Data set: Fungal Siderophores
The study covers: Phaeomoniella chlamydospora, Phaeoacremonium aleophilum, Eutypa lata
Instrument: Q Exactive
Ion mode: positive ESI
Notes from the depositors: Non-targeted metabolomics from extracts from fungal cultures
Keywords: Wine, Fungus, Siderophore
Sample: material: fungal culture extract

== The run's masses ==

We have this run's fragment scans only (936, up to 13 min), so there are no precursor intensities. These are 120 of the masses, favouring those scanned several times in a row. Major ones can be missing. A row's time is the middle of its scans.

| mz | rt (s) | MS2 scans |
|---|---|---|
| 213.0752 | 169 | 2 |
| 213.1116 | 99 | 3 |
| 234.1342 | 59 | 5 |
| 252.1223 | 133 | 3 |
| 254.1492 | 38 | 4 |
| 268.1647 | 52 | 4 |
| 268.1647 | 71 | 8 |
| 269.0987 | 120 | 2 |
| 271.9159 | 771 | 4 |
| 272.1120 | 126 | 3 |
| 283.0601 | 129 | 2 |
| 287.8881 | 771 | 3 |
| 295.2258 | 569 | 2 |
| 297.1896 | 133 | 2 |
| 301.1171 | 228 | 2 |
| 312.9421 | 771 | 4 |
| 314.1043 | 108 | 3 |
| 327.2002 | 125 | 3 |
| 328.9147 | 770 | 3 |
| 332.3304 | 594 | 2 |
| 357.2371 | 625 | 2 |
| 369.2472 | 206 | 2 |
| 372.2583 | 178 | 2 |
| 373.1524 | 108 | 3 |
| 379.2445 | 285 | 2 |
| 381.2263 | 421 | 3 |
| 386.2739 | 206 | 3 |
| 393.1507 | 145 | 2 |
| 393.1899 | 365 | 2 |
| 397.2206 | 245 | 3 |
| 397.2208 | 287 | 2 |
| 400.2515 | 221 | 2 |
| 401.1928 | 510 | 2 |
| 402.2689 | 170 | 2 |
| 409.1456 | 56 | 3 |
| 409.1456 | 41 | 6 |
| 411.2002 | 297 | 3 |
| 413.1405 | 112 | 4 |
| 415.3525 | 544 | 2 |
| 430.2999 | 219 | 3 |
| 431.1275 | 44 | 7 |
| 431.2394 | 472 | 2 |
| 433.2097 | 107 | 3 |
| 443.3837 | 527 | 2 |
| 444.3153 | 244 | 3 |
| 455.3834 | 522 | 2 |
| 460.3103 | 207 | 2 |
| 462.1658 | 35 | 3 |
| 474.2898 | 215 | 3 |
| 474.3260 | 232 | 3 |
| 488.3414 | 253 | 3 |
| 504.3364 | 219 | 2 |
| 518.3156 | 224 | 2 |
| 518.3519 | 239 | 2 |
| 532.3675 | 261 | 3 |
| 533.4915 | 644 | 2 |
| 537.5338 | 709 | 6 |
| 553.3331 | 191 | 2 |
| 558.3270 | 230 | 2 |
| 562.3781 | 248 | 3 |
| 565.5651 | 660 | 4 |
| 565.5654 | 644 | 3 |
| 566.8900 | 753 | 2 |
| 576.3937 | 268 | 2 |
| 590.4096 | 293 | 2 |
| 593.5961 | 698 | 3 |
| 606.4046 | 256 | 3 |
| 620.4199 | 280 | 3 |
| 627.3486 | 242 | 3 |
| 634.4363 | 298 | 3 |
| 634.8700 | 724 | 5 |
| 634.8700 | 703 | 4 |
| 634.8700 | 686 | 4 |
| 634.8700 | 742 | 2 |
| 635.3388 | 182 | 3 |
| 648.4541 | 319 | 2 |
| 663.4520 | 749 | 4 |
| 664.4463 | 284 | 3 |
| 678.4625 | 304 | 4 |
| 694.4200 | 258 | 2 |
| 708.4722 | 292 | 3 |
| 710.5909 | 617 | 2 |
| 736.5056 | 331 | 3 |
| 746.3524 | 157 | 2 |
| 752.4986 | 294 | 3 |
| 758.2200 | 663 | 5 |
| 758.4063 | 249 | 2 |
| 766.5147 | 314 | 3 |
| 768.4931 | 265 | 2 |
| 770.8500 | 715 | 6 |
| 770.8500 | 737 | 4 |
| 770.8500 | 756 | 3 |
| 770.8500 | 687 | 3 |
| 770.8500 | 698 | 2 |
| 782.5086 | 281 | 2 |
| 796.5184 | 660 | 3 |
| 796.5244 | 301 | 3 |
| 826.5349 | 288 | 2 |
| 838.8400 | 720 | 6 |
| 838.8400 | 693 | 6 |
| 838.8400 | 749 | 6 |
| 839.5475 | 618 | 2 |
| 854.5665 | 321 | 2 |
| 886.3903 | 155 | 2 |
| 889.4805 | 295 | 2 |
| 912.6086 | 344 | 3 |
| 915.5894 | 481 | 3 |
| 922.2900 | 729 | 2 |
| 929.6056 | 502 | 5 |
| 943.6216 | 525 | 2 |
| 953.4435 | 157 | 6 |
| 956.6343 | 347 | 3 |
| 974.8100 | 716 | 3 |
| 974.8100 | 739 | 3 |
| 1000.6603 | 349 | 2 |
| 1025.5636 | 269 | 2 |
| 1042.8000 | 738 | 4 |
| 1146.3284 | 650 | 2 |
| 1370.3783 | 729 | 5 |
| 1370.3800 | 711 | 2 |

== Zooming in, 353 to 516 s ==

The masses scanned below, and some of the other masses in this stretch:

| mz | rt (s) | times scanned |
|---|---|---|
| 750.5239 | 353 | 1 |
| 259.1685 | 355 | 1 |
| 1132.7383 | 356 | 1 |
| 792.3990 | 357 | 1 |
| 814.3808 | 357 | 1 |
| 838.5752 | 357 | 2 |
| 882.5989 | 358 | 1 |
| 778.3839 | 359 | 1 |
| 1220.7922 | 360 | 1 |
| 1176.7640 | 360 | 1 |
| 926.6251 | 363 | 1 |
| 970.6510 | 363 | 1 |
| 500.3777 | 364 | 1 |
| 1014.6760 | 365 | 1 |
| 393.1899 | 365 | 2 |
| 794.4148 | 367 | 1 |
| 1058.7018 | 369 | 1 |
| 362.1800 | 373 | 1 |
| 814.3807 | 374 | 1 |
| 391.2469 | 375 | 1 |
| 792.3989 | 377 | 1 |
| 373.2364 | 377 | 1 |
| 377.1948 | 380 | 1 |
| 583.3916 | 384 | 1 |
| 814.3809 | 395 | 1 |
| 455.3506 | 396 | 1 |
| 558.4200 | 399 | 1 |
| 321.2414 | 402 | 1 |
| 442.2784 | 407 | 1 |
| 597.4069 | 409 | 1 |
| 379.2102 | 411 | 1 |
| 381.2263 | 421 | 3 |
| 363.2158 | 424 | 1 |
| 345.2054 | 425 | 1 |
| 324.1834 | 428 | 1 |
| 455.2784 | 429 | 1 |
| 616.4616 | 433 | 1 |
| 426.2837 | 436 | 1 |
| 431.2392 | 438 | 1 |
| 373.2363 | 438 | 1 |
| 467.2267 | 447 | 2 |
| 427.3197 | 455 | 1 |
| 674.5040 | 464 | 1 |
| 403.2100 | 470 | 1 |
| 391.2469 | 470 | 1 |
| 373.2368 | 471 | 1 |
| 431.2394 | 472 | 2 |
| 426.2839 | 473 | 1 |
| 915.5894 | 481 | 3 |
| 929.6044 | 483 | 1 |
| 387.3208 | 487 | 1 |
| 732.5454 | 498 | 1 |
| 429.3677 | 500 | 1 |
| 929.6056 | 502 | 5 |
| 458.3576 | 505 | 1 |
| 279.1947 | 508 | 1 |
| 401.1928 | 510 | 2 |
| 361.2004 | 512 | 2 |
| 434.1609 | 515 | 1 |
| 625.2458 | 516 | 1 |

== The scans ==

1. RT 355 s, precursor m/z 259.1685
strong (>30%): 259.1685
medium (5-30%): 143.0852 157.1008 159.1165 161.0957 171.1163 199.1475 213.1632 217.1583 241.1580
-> Ion formula C17H23O2+; adduct and structure open. Confidence 1.00.
Assigned peaks: 143.0852 C11H11+; 157.1008 C12H13+; 159.1165 C12H15+; 161.0957 C11H13O+ (loss of C6H10O); 171.1163 C13H15+ (loss of C4H8O2); 199.1475 C15H19+ (loss of C2H4O2); 213.1632 C16H21+ (loss of CH2O2); 217.1583 C15H21O+ (loss of C2H2O); 241.1580 C17H21O+ (loss of H2O); 259.1685 C17H23O2+ precursor

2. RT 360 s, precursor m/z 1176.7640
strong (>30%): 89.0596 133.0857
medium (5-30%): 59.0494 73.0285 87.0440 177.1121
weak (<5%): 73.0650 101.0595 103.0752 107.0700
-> Fragments with one fitting formula: 133.0857 C6H13O3+, 89.0596 C4H9O2+, 87.0440 C4H7O2+, 73.0285 C3H5O2+, 59.0494 C3H7O+. Commonly read as 133.0857 (polyethylene glycol unit), 89.0596 (polyethylene glycol unit), though other structures fit.

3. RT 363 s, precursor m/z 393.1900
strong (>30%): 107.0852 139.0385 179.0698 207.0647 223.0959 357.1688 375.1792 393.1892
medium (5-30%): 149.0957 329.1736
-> Ion C21H29O7+, likely [M+H]+ of C21H28O7; structure open. Confidence 0.82.
Assigned peaks: 107.0852 C8H11+; 139.0385 C7H7O3+; 149.0957 C10H13O+; 179.0698 C10H11O3+; 207.0647 C11H11O4+; 223.0959 C12H15O4+; 329.1736 C20H25O4+ (loss of CH2O2 + H2O); 357.1688 C21H25O5+ (loss of 2 H2O); 375.1792 C21H27O6+ (loss of H2O); 393.1892 C21H29O7+ precursor

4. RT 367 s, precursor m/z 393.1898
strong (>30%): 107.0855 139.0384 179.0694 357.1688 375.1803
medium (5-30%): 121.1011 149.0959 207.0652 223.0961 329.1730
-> Ion C21H29O7+, likely [M+H]+ of C21H28O7; structure open. Confidence 0.82.
Assigned peaks: 107.0855 C8H11+; 121.1011 C9H13+; 139.0384 C7H7O3+; 149.0959 C10H13O+; 179.0694 C10H11O3+; 207.0652 C11H11O4+; 223.0961 C12H15O4+; 357.1688 C21H25O5+ (loss of 2 H2O); 375.1803 C21H27O6+ (loss of H2O)

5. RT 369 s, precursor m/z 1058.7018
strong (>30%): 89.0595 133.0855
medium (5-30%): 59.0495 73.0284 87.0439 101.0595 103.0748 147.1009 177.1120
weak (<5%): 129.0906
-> Fragments with one fitting formula: 147.1009 C7H15O3+, 133.0855 C6H13O3+, 103.0748 C5H11O2+, 101.0595 C5H9O2+, 89.0595 C4H9O2+, 87.0439 C4H7O2+, 73.0284 C3H5O2+, 59.0495 C3H7O+. Commonly read as 133.0855 (polyethylene glycol unit), 89.0595 (polyethylene glycol unit), though other structures fit.

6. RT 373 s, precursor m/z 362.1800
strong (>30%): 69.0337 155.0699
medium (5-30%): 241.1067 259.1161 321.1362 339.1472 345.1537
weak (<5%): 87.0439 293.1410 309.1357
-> Ion C16H28NO8+, likely [M+NH4]+ of C16H24O8; structure open. Confidence 0.94.
Assigned peaks: 69.0337 C4H5O+; 87.0439 C4H7O2+; 155.0699 C8H11O3+; 241.1067 C12H17O5+; 259.1161 C12H19O6+; 345.1537 C16H25O8+ (loss of NH3)
Chance of each structure for C16H24O8 [M+NH4]+: 0.48 CC1CC(=O)OC(C)CC(=O)OC(C)CC(=O)OC(C)CC(=O)O1; 0.03 CC=CC(=O)OC(C)CC(=O)OC(C)CC(=O)OC(C)CC(=O)O (in silico); 0.49 not listed

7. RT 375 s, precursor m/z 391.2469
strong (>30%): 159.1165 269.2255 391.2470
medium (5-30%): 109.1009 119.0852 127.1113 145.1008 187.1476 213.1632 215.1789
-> Ion formula C23H35O5+; adduct and structure open. Confidence 0.98. Class: Prenol lipids.
Assigned peaks: 109.1009 C8H13+; 119.0852 C9H11+; 127.1113 C8H15O+; 145.1008 C11H13+; 159.1165 C12H15+; 187.1476 C14H19+; 213.1632 C16H21+; 215.1789 C16H23+; 269.2255 C20H29+; 391.2470 C23H35O5+ precursor

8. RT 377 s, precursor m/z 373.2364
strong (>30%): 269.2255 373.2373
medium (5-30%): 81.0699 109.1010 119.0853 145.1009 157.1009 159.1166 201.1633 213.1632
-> Ion formula C23H33O4+; adduct and structure open. Confidence 0.99. Class: Prenol lipids.
Assigned peaks: 81.0699 C6H9+; 109.1010 C8H13+; 119.0853 C9H11+; 145.1009 C11H13+; 157.1009 C12H13+; 159.1166 C12H15+; 201.1633 C15H21+; 213.1632 C16H21+; 269.2255 C20H29+; 373.2373 C23H33O4+ precursor

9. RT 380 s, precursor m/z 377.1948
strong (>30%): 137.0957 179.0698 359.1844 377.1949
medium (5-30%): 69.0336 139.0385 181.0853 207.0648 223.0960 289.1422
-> Ion formula C21H29O6+; adduct and structure open. Confidence 0.99.
Assigned peaks: 69.0336 C4H5O+; 137.0957 C9H13O+; 139.0385 C7H7O3+; 179.0698 C10H11O3+; 181.0853 C10H13O3+; 207.0648 C11H11O4+; 223.0960 C12H15O4+; 289.1422 C17H21O4+ (loss of C4H8O2); 359.1844 C21H27O5+ (loss of H2O); 377.1949 C21H29O6+ precursor

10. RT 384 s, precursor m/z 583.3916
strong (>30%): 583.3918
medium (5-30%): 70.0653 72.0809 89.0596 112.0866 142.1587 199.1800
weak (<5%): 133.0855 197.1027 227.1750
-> Fragments with one fitting formula: 142.1587 C9H20N+, 133.0855 C6H13O3+, 112.0866 C5H10N3+, 89.0596 C4H9O2+, 72.0809 C4H10N+, 70.0653 C4H8N+. Commonly read as 133.0855 (polyethylene glycol unit), 89.0596 (polyethylene glycol unit), 70.0653 (proline immonium), though other structures fit.

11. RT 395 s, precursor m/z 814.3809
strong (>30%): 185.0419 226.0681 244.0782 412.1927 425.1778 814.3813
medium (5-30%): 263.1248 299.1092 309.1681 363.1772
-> No annotation.

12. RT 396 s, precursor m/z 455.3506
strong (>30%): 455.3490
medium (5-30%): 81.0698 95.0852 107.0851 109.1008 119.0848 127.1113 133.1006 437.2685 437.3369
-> Ion formula C30H47O3+; adduct and structure open. Confidence 0.99.
Assigned peaks: 81.0698 C6H9+; 95.0852 C7H11+; 107.0851 C8H11+; 109.1008 C8H13+; 119.0848 C9H11+; 127.1113 C8H15O+; 133.1006 C10H13+; 455.3490 C30H47O3+ precursor

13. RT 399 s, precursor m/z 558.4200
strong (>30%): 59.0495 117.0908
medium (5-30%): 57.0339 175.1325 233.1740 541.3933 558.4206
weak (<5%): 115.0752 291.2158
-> C27H56O10, seen as [M+NH4]+; assigned to PPG (9), CC(O)COC(C)COC(C)COC(C)COC(C)COC(C)COC(C)COC(C)COC(C)CO. Confidence 0.96. Class: Organooxygen compounds.
Assigned peaks: 57.0339 C3H5O+; 59.0495 C3H7O+; 117.0908 C6H13O2+; 175.1325 C9H19O3+; 233.1740 C12H25O4+; 541.3933 C27H57O10+ (loss of NH3); 558.4206 C27H60NO10+ precursor
Chance of each structure for C27H56O10 [M+NH4]+: 0.96 PPG (9), CC(O)COC(C)COC(C)COC(C)COC(C)COC(C)COC(C)COC(C)COC(C)CO; 0.04 not listed

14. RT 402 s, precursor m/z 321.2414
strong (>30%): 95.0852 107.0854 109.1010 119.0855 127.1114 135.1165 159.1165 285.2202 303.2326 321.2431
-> Ion C20H33O3+, likely [M+H]+ of C20H32O3; structure open. Confidence 0.80. Class: Prenol lipids.
Assigned peaks: 95.0852 C7H11+; 107.0854 C8H11+; 109.1010 C8H13+; 119.0855 C9H11+; 127.1114 C8H15O+; 135.1165 C10H15+; 159.1165 C12H15+; 285.2202 C20H29O+ (loss of 2 H2O); 321.2431 C20H33O3+ precursor

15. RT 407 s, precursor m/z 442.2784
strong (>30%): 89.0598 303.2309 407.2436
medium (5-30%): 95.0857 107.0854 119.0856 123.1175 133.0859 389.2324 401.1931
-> Ion C23H40NO7+, likely [M+NH4]+ of C23H36O7; structure open. Confidence 0.93.
Assigned peaks: 89.0598 C4H9O2+; 95.0857 C7H11+; 107.0854 C8H11+; 119.0856 C9H11+; 123.1175 C9H15+; 133.0859 C6H13O3+; 303.2309 C20H31O2+; 389.2324 C23H33O5+ (loss of 2 H2O + NH3)

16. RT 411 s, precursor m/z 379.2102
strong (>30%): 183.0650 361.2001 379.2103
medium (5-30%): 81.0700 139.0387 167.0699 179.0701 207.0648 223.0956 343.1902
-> Ion formula C21H31O6+; adduct and structure open. Confidence 1.00.
Assigned peaks: 81.0700 C6H9+; 139.0387 C7H7O3+; 167.0699 C9H11O3+; 179.0701 C10H11O3+; 183.0650 C9H11O4+; 207.0648 C11H11O4+; 223.0956 C12H15O4+; 343.1902 C21H27O4+ (loss of 2 H2O); 361.2001 C21H29O5+ (loss of H2O); 379.2103 C21H31O6+ precursor

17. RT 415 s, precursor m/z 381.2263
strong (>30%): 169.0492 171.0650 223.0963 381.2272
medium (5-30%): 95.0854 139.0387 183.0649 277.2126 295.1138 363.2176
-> Ion formula C21H33O6+; adduct and structure open. Confidence 0.93.
Assigned peaks: 95.0854 C7H11+; 139.0387 C7H7O3+; 169.0492 C8H9O4+; 171.0650 C8H11O4+; 183.0649 C9H11O4+; 223.0963 C12H15O4+; 381.2272 C21H33O6+ precursor

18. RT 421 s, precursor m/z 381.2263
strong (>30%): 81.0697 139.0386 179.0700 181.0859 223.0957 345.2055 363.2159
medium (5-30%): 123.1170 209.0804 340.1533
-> Ion formula C21H33O6+; adduct and structure open. Confidence 0.97.
Assigned peaks: 81.0697 C6H9+; 123.1170 C9H15+; 139.0386 C7H7O3+; 179.0700 C10H11O3+; 181.0859 C10H13O3+; 209.0804 C11H13O4+; 223.0957 C12H15O4+; 345.2055 C21H29O4+ (loss of 2 H2O); 363.2159 C21H31O5+ (loss of H2O)

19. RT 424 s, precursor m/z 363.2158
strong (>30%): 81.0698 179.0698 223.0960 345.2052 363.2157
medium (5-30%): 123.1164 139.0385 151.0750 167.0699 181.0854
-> Ion formula C21H31O5+; adduct and structure open. Confidence 0.99.
Assigned peaks: 81.0698 C6H9+; 123.1164 C9H15+; 139.0385 C7H7O3+; 151.0750 C9H11O2+; 167.0699 C9H11O3+; 179.0698 C10H11O3+; 181.0854 C10H13O3+; 223.0960 C12H15O4+; 345.2052 C21H29O4+ (loss of H2O); 363.2157 C21H31O5+ precursor

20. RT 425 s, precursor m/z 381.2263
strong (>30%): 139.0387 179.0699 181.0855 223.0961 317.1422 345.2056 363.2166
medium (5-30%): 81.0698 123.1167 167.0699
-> Ion formula C21H33O6+; adduct and structure open. Confidence 0.97.
Assigned peaks: 81.0698 C6H9+; 123.1167 C9H15+; 139.0387 C7H7O3+; 167.0699 C9H11O3+; 179.0699 C10H11O3+; 181.0855 C10H13O3+; 223.0961 C12H15O4+; 345.2056 C21H29O4+ (loss of 2 H2O); 363.2166 C21H31O5+ (loss of H2O)

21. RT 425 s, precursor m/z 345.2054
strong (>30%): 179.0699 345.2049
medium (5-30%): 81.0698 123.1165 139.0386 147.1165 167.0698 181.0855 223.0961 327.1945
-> Ion formula C21H29O4+; adduct and structure open. Confidence 0.99.
Assigned peaks: 81.0698 C6H9+; 123.1165 C9H15+; 139.0386 C7H7O3+; 147.1165 C11H15+; 167.0698 C9H11O3+; 179.0699 C10H11O3+; 181.0855 C10H13O3+; 223.0961 C12H15O4+; 327.1945 C21H27O3+ (loss of H2O); 345.2049 C21H29O4+ precursor

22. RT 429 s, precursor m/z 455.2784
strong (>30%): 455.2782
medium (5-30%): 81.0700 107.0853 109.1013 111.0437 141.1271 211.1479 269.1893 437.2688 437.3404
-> Tentative composition C28H39O5+. Confidence 0.67.
Assigned peaks: 81.0700 C6H9+; 107.0853 C8H11+; 109.1013 C8H13+; 111.0437 C6H7O2+; 141.1271 C9H17O+; 211.1479 C16H19+; 269.1893 C19H25O+; 437.2688 C28H37O4+ (loss of H2O); 455.2782 C28H39O5+ precursor

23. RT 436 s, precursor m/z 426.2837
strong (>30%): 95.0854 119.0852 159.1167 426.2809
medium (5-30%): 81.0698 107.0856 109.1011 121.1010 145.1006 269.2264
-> Tentative formulas, best first: C23H40NO6+, score 0.83. If C23H40NO6+: fragments: 269.2264 C20H29+, 159.1167 C12H15+, 145.1006 C11H13+, 121.1010 C9H13+, 119.0852 C9H11+, 109.1011 C8H13+, 107.0856 C8H11+, 95.0854 C7H11+, 81.0698 C6H9+.

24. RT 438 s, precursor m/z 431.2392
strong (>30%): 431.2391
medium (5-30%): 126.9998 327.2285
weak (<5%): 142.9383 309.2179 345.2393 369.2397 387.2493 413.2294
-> Ion C23H36NaO6+, likely [M+Na]+ of C23H36O6; structure open. Confidence 0.96. Class: Prenol lipids.
Assigned peaks: 126.9998 C3H4NaO4+; 309.2179 C20H30NaO+; 327.2285 C20H32NaO2+; 345.2393 C20H34NaO3+ (loss of C3H2O3); 369.2397 C22H34NaO3+ (loss of CH2O3); 387.2493 C22H36NaO4+ (loss of CO2); 413.2294 C23H34NaO5+ (loss of H2O); 431.2391 C23H36NaO6+ precursor
Chance of each structure for C23H36O6 [M+Na]+: 0.10 CC1CCC2(C)C(COC(=O)CC(=O)O)=CCCC2C1(C)CCC1COC(O)C1; 0.03 CC(=CCOC(=O)CC(=O)O)CCC1C(C)=CCC2C(C)(C)C(O)C(O)CC12C (in silico); 0.87 not listed

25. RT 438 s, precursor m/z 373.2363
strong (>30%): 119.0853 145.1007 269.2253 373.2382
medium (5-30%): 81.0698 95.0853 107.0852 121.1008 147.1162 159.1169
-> Ion formula C23H33O4+; adduct and structure open. Confidence 0.99. Class: Prenol lipids.
Assigned peaks: 81.0698 C6H9+; 95.0853 C7H11+; 107.0852 C8H11+; 119.0853 C9H11+; 121.1008 C9H13+; 145.1007 C11H13+; 147.1162 C11H15+; 159.1169 C12H15+; 269.2253 C20H29+; 373.2382 C23H33O4+ precursor

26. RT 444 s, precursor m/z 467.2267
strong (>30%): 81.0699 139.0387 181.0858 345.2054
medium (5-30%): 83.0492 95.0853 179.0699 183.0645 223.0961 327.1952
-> Ion C24H35O9+, likely [M+H]+ of C24H34O9; structure open. Confidence 0.78.
Assigned peaks: 81.0699 C6H9+; 83.0492 C5H7O+; 95.0853 C7H11+; 139.0387 C7H7O3+; 179.0699 C10H11O3+; 181.0858 C10H13O3+; 183.0645 C9H11O4+; 223.0961 C12H15O4+; 327.1952 C21H27O3+; 345.2054 C21H29O4+

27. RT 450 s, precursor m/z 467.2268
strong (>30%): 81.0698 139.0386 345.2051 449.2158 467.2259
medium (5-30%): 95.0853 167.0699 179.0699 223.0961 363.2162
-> Tentative composition C24H35O9+. Confidence 0.90.
Assigned peaks: 81.0698 C6H9+; 95.0853 C7H11+; 139.0386 C7H7O3+; 167.0699 C9H11O3+; 179.0699 C10H11O3+; 223.0961 C12H15O4+; 345.2051 C21H29O4+; 363.2162 C21H31O5+; 449.2158 C24H33O8+ (loss of H2O); 467.2259 C24H35O9+ precursor

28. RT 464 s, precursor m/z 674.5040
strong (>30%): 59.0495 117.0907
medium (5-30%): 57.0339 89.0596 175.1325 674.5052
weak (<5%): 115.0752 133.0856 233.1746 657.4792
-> C33H68O12, seen as [M+NH4]+; assigned to PPG (11), CC(O)COC(C)COC(C)COC(C)COC(C)COC(C)COC(C)COC(C)COC(C)COC(C)COC(C)CO. Confidence 0.94. Class: Organooxygen compounds.
Assigned peaks: 57.0339 C3H5O+; 59.0495 C3H7O+; 89.0596 C4H9O2+ (*COC(C)CO); 115.0752 C6H11O2+; 117.0907 C6H13O2+; 175.1325 C9H19O3+; 674.5052 C33H72NO12+ precursor
Chance of each structure for C33H68O12 [M+NH4]+: 0.94 PPG (11), CC(O)COC(C)COC(C)COC(C)COC(C)COC(C)COC(C)COC(C)COC(C)COC(C)COC(C)CO; 0.06 not listed

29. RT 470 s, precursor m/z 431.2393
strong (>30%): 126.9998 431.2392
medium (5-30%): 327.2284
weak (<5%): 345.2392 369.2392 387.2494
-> Ion C23H36NaO6+, likely [M+Na]+ of C23H36O6; structure open. Confidence 0.96. Class: Prenol lipids.
Assigned peaks: 126.9998 C3H4NaO4+; 327.2284 C20H32NaO2+; 345.2392 C20H34NaO3+ (loss of C3H2O3); 369.2392 C22H34NaO3+ (loss of CH2O3); 387.2494 C22H36NaO4+ (loss of CO2); 431.2392 C23H36NaO6+ precursor
Chance of each structure for C23H36O6 [M+Na]+: 0.10 CC1CCC2(C)C(COC(=O)CC(=O)O)=CCCC2C1(C)CCC1COC(O)C1; 0.03 CC(=CCOC(=O)CC(=O)O)CCC1C(C)=CCC2C(C)(C)C(O)C(O)CC12C (in silico); 0.87 not listed

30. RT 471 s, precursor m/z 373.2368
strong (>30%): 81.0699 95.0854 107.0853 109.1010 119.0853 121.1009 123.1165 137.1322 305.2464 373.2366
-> Ion formula C23H33O4+; adduct and structure open. Confidence 0.91.
Assigned peaks: 81.0699 C6H9+; 95.0854 C7H11+; 107.0853 C8H11+; 109.1010 C8H13+; 119.0853 C9H11+; 121.1009 C9H13+; 123.1165 C9H15+; 137.1322 C10H17+; 373.2366 C23H33O4+ precursor

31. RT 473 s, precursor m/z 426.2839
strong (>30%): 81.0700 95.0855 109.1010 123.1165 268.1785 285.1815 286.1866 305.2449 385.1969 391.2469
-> Elutes with scan 29, and together they fit one molecule, C23H36O6, as [M+Na]+ there and [M+NH4]+ here. The ion is then C23H40NO6+.

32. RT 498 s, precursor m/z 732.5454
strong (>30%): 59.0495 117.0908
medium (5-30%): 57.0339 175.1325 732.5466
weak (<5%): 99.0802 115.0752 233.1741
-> C36H74O13, seen as [M+NH4]+; assigned to PPG (12), CC(O)COC(C)COC(C)COC(C)COC(C)COC(C)COC(C)COC(C)COC(C)COC(C)COC(C)COC(C)CO. Confidence 0.95. Class: Organooxygen compounds.
Assigned peaks: 57.0339 C3H5O+; 59.0495 C3H7O+; 115.0752 C6H11O2+; 117.0908 C6H13O2+; 175.1325 C9H19O3+; 233.1741 C12H25O4+; 732.5466 C36H78NO13+ precursor
Chance of each structure for C36H74O13 [M+NH4]+: 0.95 PPG (12), CC(O)COC(C)COC(C)COC(C)COC(C)COC(C)COC(C)COC(C)COC(C)COC(C)COC(C)COC(C)CO; 0.05 not listed

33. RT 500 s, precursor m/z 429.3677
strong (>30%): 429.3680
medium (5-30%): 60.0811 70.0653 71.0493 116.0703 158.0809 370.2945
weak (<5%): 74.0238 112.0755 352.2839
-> Tentative composition C24H49N2O4+. Confidence 0.70. Class: Carboxylic acids and derivatives.
Assigned peaks: 60.0811 C3H10N+; 70.0653 C4H8N+; 71.0493 C4H7O+; 74.0238 C2H4NO2+; 112.0755 C6H10NO+; 116.0703 C5H10NO2+; 158.0809 C7H12NO3+; 352.2839 C21H38NO3+; 370.2945 C21H40NO4+ (loss of C3H9N); 429.3680 C24H49N2O4+ precursor

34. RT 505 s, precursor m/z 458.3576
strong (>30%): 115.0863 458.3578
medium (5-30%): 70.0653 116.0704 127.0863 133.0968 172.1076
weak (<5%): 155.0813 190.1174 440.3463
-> Ion C24H48N3O5+, likely [M+H]+ of C24H47N3O5; structure open. Confidence 1.00. Class: Carboxylic acids and derivatives.
Assigned peaks: 70.0653 C4H8N+; 115.0863 C5H11N2O+; 116.0704 C5H10NO2+; 127.0863 C6H11N2O+; 133.0968 C5H13N2O2+; 172.1076 C7H14N3O2+; 190.1174 C7H16N3O3+; 458.3578 C24H48N3O5+ precursor
Chance of each structure for C24H47N3O5 [M+H]+: 0.22 CCCCCCCCCCCCCCC(O)CC(=O)NCC(=O)NC(CCCN)C(=O)O (in silico); 0.78 not listed

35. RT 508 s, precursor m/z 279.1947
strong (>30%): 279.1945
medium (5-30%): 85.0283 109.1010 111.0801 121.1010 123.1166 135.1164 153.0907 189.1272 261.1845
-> Ion formula C17H27O3+; adduct and structure open. Confidence 1.00.
Assigned peaks: 85.0283 C4H5O2+; 109.1010 C8H13+; 111.0801 C7H11O+; 121.1010 C9H13+; 123.1166 C9H15+; 135.1164 C10H15+; 153.0907 C9H13O2+; 189.1272 C13H17O+ (loss of C4H10O2); 261.1845 C17H25O2+ (loss of H2O); 279.1945 C17H27O3+ precursor

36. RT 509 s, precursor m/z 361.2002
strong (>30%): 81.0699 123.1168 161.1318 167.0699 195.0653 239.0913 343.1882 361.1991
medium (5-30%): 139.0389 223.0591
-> Ion formula C21H29O5+; adduct and structure open. Confidence 1.00.
Assigned peaks: 81.0699 C6H9+; 123.1168 C9H15+; 139.0389 C7H7O3+; 161.1318 C12H17+; 167.0699 C9H11O3+; 195.0653 C10H11O4+; 223.0591 C11H11O5+; 239.0913 C12H15O5+; 361.1991 C21H29O5+ precursor

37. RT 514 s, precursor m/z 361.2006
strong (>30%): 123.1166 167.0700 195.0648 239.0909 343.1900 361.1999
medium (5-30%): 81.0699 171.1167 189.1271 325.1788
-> Ion formula C21H29O5+; adduct and structure open. Confidence 1.00.
Assigned peaks: 81.0699 C6H9+; 123.1166 C9H15+; 167.0700 C9H11O3+; 171.1167 C13H15+; 189.1271 C13H17O+; 195.0648 C10H11O4+; 239.0909 C12H15O5+; 325.1788 C21H25O3+ (loss of 2 H2O); 343.1900 C21H27O4+ (loss of H2O); 361.1999 C21H29O5+ precursor

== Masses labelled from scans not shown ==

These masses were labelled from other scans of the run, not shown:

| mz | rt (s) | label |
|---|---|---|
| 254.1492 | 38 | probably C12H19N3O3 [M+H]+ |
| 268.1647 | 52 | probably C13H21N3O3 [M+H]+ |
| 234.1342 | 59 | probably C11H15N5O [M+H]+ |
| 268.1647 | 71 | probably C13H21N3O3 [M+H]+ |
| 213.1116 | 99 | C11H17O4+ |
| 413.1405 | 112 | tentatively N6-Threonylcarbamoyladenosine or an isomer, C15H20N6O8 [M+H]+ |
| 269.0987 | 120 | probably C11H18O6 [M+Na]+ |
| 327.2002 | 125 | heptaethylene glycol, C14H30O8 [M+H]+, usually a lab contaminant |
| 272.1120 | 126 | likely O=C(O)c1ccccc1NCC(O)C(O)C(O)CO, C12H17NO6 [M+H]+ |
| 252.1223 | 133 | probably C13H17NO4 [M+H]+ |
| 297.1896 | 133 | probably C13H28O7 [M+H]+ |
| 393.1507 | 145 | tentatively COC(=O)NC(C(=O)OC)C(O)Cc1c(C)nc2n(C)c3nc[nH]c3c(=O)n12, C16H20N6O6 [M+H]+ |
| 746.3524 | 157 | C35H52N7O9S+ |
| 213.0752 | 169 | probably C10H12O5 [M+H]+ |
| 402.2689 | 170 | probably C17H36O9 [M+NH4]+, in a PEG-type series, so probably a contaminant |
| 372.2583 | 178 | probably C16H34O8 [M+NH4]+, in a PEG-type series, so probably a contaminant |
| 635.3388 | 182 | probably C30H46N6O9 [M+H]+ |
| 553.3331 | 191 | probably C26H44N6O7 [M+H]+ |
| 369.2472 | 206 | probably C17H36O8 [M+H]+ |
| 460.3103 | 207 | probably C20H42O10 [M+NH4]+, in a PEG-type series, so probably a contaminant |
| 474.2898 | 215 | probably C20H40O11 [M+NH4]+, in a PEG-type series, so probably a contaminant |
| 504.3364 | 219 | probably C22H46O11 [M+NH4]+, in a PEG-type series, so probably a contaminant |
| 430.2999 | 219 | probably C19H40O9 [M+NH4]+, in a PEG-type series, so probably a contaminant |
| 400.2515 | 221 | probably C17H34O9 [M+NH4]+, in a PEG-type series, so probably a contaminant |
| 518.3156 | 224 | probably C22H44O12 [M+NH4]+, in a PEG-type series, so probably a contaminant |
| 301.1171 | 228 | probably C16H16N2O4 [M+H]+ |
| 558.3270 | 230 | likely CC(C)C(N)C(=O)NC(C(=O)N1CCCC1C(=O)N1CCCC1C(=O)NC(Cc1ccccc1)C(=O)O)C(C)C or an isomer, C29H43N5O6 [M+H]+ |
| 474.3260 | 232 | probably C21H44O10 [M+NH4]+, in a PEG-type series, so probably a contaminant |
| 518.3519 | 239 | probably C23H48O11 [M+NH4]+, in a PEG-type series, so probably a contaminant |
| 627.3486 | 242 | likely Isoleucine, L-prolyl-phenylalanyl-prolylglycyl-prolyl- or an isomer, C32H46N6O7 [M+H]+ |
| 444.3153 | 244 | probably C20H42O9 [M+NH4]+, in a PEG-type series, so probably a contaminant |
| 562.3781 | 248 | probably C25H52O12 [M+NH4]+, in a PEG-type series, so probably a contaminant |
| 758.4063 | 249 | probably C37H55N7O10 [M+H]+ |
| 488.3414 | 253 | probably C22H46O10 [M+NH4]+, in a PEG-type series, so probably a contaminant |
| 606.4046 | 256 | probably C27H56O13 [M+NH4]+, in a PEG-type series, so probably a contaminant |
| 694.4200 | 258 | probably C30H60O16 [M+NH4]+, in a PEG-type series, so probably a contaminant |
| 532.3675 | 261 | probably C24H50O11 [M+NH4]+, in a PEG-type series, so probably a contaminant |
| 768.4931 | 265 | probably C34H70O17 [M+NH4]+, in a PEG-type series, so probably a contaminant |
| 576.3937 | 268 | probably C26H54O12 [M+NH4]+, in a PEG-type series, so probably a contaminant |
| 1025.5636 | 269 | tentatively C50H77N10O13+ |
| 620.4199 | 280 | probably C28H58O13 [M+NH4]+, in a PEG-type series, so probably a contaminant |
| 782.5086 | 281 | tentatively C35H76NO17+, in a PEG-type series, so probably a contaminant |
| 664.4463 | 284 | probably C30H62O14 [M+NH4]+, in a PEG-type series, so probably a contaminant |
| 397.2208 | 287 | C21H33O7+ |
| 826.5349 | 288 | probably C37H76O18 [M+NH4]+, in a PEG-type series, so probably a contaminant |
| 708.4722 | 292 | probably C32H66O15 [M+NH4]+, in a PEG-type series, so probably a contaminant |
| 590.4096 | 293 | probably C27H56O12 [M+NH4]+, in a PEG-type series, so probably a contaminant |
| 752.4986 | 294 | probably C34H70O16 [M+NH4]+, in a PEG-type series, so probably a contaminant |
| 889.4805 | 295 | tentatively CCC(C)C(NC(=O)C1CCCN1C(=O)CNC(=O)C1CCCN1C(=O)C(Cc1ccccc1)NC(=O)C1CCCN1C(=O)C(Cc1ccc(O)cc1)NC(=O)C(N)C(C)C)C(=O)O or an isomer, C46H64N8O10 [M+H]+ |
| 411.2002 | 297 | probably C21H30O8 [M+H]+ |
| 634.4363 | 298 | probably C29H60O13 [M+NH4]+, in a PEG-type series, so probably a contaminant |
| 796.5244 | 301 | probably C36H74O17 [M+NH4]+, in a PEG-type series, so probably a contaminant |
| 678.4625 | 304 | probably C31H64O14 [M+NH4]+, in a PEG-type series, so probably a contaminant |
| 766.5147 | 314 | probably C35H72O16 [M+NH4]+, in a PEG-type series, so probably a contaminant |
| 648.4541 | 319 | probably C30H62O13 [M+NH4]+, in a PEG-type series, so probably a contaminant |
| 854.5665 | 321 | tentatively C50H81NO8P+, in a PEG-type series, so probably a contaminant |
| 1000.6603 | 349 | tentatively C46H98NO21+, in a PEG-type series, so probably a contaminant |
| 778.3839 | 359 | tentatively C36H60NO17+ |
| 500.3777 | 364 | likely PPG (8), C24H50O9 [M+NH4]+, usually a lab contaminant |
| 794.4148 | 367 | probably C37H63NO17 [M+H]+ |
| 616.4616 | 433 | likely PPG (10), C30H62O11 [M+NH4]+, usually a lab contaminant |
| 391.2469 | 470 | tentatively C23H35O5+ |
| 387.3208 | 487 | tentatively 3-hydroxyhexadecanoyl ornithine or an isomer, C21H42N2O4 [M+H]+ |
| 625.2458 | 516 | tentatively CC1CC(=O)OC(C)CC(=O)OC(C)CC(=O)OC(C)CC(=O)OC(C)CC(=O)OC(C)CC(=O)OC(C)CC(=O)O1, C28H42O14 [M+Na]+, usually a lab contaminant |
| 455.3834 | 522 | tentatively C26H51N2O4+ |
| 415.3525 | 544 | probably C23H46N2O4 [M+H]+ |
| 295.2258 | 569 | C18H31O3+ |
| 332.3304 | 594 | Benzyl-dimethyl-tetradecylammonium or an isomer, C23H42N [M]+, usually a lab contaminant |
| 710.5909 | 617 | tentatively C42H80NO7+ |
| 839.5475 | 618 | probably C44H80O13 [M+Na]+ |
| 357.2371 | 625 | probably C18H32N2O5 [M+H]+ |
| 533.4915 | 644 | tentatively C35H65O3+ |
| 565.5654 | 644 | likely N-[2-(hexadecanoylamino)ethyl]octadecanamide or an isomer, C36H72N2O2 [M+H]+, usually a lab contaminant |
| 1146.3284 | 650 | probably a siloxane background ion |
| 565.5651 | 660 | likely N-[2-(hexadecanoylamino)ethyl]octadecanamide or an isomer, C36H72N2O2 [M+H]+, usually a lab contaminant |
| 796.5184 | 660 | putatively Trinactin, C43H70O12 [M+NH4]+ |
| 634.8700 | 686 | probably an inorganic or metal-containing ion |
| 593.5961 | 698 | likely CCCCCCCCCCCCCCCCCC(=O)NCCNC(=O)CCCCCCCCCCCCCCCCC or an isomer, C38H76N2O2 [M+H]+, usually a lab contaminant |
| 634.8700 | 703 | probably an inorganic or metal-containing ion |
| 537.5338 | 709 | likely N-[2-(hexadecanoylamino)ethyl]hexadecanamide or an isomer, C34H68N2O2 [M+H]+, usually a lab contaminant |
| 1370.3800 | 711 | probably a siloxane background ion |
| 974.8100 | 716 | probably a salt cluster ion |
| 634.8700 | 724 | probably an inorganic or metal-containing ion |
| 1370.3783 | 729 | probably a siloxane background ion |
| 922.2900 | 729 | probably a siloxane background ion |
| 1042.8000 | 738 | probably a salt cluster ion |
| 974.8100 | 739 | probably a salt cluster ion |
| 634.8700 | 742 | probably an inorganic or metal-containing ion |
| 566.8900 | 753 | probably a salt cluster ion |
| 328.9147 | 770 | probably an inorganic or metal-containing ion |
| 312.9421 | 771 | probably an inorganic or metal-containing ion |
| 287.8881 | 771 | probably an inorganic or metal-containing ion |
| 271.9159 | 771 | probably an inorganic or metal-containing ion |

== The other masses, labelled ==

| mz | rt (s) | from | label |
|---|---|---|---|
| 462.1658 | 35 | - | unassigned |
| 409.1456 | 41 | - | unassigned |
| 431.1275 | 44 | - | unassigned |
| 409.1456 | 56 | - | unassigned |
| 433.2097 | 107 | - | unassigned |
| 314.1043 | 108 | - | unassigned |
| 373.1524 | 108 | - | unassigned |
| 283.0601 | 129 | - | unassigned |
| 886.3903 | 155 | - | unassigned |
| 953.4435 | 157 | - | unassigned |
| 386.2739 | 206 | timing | probably [M+NH4]+ of the molecule that gives 369.2472 (C17H36O8) |
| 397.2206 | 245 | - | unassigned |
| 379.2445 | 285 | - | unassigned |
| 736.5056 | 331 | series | probably an ethoxylated polymer, in a series with steps of C2H4O |
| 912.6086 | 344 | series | probably an ethoxylated polymer, in a series with steps of C2H4O |
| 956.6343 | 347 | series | probably an ethoxylated polymer, in a series with steps of C2H4O |
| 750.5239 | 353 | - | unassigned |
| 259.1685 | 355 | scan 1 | C17H23O2+ |
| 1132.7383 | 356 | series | probably an ethoxylated polymer, in a series with steps of C2H4O |
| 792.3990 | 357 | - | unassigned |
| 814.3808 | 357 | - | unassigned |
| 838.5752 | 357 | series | probably an ethoxylated polymer, in a series with steps of C2H4O |
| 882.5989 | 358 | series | probably an ethoxylated polymer, in a series with steps of C2H4O |
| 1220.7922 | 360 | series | probably an ethoxylated polymer, in a series with steps of C2H4O |
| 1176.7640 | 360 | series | probably an ethoxylated polymer, in a series with steps of C2H4O |
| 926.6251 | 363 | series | probably an ethoxylated polymer, in a series with steps of C2H4O |
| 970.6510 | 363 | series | probably an ethoxylated polymer, in a series with steps of C2H4O |
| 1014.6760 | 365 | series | probably an ethoxylated polymer, in a series with steps of C2H4O |
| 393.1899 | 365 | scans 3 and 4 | probably C21H28O7 [M+H]+ |
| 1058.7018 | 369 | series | probably an ethoxylated polymer, in a series with steps of C2H4O |
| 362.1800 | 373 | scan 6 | probably C16H24O8 [M+NH4]+ |
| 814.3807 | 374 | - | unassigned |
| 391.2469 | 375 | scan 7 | C23H35O5+ |
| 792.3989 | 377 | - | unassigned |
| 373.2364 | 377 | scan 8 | C23H33O4+ |
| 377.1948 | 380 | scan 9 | C21H29O6+ |
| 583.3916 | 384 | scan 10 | unassigned |
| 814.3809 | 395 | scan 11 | unassigned |
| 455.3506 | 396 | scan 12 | C30H47O3+ |
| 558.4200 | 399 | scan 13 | PPG (9), C27H56O10 [M+NH4]+, usually a lab contaminant |
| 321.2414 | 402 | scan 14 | probably C20H32O3 [M+H]+ |
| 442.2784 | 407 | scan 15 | probably C23H36O7 [M+NH4]+ |
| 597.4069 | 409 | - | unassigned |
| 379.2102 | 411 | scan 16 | C21H31O6+ |
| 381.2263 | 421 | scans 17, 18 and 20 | C21H33O6+ |
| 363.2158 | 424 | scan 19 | C21H31O5+ |
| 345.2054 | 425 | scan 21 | C21H29O4+ |
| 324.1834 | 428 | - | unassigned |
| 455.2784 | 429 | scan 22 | tentatively C28H39O5+ |
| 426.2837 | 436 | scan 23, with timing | probably [M+NH4]+ of the molecule that gives 431.2392 (C23H36O6) |
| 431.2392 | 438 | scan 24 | probably C23H36O6 [M+Na]+ |
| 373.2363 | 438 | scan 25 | C23H33O4+ |
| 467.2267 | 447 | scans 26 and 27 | probably C24H34O9 [M+H]+ |
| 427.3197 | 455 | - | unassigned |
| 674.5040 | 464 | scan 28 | PPG (11), C33H68O12 [M+NH4]+, usually a lab contaminant |
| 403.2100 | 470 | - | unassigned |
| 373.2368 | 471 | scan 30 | C23H33O4+ |
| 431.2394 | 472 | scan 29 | probably C23H36O6 [M+Na]+ |
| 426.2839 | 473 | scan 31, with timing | probably [M+NH4]+ of the molecule that gives 431.2394 (C23H36O6) |
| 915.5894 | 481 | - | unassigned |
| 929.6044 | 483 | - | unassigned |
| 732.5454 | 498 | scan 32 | PPG (12), C36H74O13 [M+NH4]+, usually a lab contaminant |
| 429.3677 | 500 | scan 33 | tentatively C24H49N2O4+ |
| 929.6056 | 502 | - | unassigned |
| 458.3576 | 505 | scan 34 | probably C24H47N3O5 [M+H]+ |
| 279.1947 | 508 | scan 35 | C17H27O3+ |
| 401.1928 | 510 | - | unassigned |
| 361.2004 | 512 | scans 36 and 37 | C21H29O5+ |
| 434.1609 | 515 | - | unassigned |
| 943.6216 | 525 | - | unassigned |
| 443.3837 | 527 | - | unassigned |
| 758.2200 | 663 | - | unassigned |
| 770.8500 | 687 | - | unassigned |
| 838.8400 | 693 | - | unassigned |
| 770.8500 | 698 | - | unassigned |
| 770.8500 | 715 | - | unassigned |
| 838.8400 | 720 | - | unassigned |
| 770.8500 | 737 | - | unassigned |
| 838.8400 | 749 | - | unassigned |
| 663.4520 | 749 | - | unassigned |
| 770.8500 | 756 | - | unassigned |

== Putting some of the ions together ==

- At 206 s, 2 masses probably come from one molecule, C17H36O8: 369.2472 [M+H]+ and 386.2739 [M+NH4]+.
- At 438 s, 2 masses probably come from one molecule, C23H36O6: 431.2392 [M+Na]+ and 426.2837 [M+NH4]+.
- At 472 s, 2 masses probably come from one molecule, C23H36O6: 431.2394 [M+Na]+ and 426.2839 [M+NH4]+.